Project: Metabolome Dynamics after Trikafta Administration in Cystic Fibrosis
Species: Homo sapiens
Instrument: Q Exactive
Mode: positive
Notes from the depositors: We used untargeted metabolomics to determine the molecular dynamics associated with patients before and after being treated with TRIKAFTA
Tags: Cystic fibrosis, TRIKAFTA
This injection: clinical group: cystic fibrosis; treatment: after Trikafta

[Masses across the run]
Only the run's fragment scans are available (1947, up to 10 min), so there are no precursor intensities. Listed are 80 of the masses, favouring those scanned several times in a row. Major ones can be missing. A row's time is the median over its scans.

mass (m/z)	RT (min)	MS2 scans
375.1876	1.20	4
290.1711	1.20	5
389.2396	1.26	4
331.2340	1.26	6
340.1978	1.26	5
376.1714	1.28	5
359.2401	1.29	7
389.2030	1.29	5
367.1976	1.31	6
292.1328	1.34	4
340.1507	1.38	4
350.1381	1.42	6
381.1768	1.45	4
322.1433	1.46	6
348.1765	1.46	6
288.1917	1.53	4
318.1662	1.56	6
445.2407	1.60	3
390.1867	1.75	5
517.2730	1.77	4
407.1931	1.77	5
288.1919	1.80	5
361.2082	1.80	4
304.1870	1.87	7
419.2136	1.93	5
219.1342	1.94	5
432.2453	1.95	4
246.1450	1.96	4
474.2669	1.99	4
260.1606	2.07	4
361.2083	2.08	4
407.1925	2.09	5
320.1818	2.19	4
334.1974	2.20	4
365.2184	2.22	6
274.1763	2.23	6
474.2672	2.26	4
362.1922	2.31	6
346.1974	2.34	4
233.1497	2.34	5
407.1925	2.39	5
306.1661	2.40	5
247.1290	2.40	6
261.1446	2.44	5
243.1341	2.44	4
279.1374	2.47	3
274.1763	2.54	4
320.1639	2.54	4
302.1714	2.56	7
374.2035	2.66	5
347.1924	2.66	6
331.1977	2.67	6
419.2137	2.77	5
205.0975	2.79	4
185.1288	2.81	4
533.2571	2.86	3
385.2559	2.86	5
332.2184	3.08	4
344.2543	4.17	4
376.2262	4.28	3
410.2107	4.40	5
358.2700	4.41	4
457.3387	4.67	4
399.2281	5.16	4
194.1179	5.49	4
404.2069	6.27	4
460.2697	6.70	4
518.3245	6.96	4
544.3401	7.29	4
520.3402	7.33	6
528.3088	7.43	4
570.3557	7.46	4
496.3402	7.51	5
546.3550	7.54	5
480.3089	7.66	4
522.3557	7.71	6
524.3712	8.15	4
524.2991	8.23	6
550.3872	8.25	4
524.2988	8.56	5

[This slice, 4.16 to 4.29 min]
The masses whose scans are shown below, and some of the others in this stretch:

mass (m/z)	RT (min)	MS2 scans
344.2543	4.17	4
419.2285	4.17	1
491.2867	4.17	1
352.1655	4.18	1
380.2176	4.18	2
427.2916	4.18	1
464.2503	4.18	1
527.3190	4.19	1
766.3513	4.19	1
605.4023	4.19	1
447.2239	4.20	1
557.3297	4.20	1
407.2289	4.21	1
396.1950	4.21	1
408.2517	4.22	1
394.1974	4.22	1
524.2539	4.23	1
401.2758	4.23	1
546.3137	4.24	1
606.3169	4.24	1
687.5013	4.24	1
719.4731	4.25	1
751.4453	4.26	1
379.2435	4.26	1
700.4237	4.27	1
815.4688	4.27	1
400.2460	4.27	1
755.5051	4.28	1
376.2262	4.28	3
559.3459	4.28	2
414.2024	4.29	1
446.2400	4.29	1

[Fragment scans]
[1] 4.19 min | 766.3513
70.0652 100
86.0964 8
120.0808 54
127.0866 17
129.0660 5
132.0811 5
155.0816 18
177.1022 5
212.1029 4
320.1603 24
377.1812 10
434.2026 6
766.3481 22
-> Low-mass fragments fit 155.0816 C7H11N2O2+, 127.0866 C6H11N2O+, 120.0808 C8H10N+, 86.0964 C5H12N+, 70.0652 C4H8N+. Formula: undetermined. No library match.

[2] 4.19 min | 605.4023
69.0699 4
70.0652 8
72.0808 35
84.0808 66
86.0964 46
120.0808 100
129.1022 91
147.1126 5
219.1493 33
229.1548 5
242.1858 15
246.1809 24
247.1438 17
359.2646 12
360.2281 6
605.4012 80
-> [M+H]+ of C31H52N6O6; a weak lead is CC(C)CC(NC(=O)C(NC(=O)C(NC(=O)C(N)Cc1ccccc1)C(C)C)C(C)C)C(=O)NC(CCCCN)C(=O)O or something close to it. Confidence 0.50.
Chance of each structure for C31H52N6O6 [M+H]+: 0.17 CC(C)CC(NC(=O)C(NC(=O)C(NC(=O)C(N)Cc1ccccc1)C(C)C)C(C)C)C(=O)NC(CCCCN)C(=O)O | 0.14 CC(C)CC(NC(=O)C(CCCCN)NC(=O)C(NC(=O)C(NC(=O)C(N)Cc1ccccc1)C(C)C)C(C)C)C(=O)O | 0.03 CC(C)CC(NC(=O)C(NC(=O)C(N)Cc1ccccc1)C(C)C)C(=O)NC(C(=O)NC(CCCCN)C(=O)O)C(C)C (in silico) | 0.66 not listed

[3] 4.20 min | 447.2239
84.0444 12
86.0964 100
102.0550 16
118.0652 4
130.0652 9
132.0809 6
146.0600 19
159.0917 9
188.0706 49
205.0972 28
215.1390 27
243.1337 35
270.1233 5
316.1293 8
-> Ion C22H31N4O6+, likely [M+H]+ of C22H30N4O6; structure open. Confidence 0.97.
Chance of each structure for C22H30N4O6 [M+H]+: 0.46 CC(C)CC(N)C(=O)NC(CCC(=O)O)C(=O)NC(Cc1c[nH]c2ccccc12)C(=O)O | 0.15 Neogen, CCC(C)C(N)C(=O)NC(CCC(=O)O)C(=O)NC(Cc1c[nH]c2ccccc12)C(=O)O | 0.39 not listed

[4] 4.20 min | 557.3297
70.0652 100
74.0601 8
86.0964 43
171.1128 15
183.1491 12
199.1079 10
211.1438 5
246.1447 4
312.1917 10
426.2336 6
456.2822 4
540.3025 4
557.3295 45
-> Ion C25H45N6O8+, likely [M+H]+ of C25H44N6O8; structure open. Confidence 1.00.

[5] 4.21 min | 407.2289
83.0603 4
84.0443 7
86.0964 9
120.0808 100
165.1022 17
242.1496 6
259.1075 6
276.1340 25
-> [M+H]+ of C20H30N4O5; a weak lead is Phe-Gln-Leu, CC(C)CC(NC(=O)C(CCC(N)=O)NC(=O)C(N)Cc1ccccc1)C(=O)O or something close to it. Confidence 0.52.
Chance of each structure for C20H30N4O5 [M+H]+: 0.15 Phe-Gln-Leu, CC(C)CC(NC(=O)C(CCC(N)=O)NC(=O)C(N)Cc1ccccc1)C(=O)O | 0.08 Phe-Gln-Ile, CCC(C)C(NC(=O)C(CCC(N)=O)NC(=O)C(N)Cc1ccccc1)C(=O)O | 0.77 not listed

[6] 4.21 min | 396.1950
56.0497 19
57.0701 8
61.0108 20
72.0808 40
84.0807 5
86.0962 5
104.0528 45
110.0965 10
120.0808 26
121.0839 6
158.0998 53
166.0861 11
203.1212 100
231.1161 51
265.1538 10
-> [M+H]+ of C19H29N3O4S; probably Met-Val-Phe, CSCCC(N)C(=O)NC(C(=O)NC(Cc1ccccc1)C(=O)O)C(C)C or a near isomer. Confidence 0.74.

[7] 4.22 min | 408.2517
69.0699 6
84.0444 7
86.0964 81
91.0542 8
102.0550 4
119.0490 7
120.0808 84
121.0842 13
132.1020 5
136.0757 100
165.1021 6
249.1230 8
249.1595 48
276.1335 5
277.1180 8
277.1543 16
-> Low-mass fragments fit 136.0757 C8H10NO+, 120.0808 C8H10N+, 91.0542 C7H7+, 86.0964 C5H12N+, 84.0444 C4H6NO+. Formula: undetermined. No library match.

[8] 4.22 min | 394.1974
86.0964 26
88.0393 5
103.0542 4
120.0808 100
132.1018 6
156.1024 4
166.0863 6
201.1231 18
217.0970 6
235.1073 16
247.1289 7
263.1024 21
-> Ion C19H28N3O6+, likely [M+H]+ of C19H27N3O6; structure open. Confidence 0.99. Class: Polypeptides.
Chance of each structure for C19H27N3O6 [M+H]+: 0.19 Phe-Asp-Ile, CCC(C)C(NC(=O)C(CC(=O)O)NC(=O)C(N)Cc1ccccc1)C(=O)O | 0.13 Phe-Asp-Leu, CC(C)CC(NC(=O)C(CC(=O)O)NC(=O)C(N)Cc1ccccc1)C(=O)O | 0.68 not listed

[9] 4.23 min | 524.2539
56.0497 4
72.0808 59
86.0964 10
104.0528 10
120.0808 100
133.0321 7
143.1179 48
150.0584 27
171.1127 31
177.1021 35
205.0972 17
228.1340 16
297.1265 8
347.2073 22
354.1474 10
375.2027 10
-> Ion C24H38N5O6S+, likely [M+H]+ of C24H37N5O6S; structure open. Confidence 0.99. Class: Polypeptides.

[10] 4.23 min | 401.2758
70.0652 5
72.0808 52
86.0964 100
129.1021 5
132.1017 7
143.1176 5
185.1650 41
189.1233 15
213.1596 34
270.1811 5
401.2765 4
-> Ion C19H37N4O5+, likely [M+H]+ of C19H36N4O5; structure open. Confidence 0.99. Class: Polypeptides.

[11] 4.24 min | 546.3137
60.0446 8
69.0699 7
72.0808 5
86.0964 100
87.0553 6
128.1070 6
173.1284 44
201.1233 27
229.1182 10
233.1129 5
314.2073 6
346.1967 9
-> Ion C24H44N5O9+, likely [M+H]+ of C24H43N5O9; structure open. Confidence 1.00. Class: Carboxylic acids and derivatives.

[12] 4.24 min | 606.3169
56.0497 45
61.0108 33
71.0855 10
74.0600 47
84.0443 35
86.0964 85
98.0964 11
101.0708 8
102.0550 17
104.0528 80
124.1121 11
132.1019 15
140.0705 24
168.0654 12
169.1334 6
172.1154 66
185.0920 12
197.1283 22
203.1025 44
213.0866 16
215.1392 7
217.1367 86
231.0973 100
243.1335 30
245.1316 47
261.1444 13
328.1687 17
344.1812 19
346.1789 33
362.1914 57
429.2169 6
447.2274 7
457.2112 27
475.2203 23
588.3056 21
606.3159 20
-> Ion C26H48N5O9S+, likely [M+H]+ of C26H47N5O9S; structure open. Confidence 0.99.

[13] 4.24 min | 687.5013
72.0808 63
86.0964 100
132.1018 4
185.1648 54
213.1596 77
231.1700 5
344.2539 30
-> Ion formula C34H67N6O8+; adduct and structure open. Confidence 0.98. Class: Polypeptides.

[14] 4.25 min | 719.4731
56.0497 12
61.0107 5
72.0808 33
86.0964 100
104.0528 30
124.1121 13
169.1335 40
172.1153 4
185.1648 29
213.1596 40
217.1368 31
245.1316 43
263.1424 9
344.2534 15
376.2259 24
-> Low-mass fragments fit 169.1335 C9H17N2O+, 124.1121 C8H14N+, 86.0964 C5H12N+, 72.0808 C4H10N+, 56.0497 C3H6N+. Formula: undetermined. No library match.

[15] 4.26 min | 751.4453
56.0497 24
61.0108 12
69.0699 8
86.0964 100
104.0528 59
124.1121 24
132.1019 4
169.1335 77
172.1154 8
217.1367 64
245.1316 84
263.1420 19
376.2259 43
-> Low-mass fragments fit 169.1335 C9H17N2O+, 124.1121 C8H14N+, 86.0964 C5H12N+, 69.0699 C5H9+, 56.0497 C3H6N+. Formula: undetermined. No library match.

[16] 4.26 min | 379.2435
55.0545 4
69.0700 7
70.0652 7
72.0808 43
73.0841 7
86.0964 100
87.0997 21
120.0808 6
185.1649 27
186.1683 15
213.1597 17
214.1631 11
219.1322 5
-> Low-mass fragments fit 120.0808 C8H10N+, 86.0964 C5H12N+, 72.0808 C4H10N+, 70.0652 C4H8N+, 69.0700 C5H9+. Formula: undetermined. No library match.

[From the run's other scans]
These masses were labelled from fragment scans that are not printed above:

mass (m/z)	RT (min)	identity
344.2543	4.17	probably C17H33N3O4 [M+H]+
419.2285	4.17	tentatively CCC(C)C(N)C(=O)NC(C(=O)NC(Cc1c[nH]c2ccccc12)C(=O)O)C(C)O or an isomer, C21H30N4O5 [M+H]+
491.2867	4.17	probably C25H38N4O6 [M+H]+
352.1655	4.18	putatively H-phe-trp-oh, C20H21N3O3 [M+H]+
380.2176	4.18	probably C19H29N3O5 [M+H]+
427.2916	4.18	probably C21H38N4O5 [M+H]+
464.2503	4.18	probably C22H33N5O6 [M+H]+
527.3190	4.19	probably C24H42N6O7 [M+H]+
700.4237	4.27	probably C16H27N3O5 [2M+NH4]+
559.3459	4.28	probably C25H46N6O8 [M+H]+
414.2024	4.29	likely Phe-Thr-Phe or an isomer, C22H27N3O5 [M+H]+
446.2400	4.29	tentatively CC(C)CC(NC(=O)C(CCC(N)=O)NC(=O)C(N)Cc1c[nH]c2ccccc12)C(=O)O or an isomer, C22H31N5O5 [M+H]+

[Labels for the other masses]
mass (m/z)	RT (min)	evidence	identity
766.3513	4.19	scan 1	no label
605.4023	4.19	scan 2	tentatively CC(C)CC(NC(=O)C(NC(=O)C(NC(=O)C(N)Cc1ccccc1)C(C)C)C(C)C)C(=O)NC(CCCCN)C(=O)O or an isomer, C31H52N6O6 [M+H]+
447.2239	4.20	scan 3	probably C22H30N4O6 [M+H]+
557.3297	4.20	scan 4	probably C25H44N6O8 [M+H]+
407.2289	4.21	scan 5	tentatively Phe-Gln-Leu or an isomer, C20H30N4O5 [M+H]+
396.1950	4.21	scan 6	likely Met-Val-Phe or an isomer, C19H29N3O4S [M+H]+
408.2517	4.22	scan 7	no label
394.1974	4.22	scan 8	probably C19H27N3O6 [M+H]+
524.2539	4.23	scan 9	probably C24H37N5O6S [M+H]+
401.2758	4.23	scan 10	probably C19H36N4O5 [M+H]+
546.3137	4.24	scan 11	probably C24H43N5O9 [M+H]+
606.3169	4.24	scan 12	probably C26H47N5O9S [M+H]+
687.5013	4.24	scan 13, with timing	probably [2M+H]+ of the molecule that gives 344.2543 (C17H33N3O4)
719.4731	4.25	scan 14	no label
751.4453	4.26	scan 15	no label
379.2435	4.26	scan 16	no label
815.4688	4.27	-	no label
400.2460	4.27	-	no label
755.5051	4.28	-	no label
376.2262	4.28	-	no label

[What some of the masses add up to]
- At 4.17 min, 2 masses probably come from one molecule, C17H33N3O4: 344.2543 [M+H]+ and 687.5013 [2M+H]+.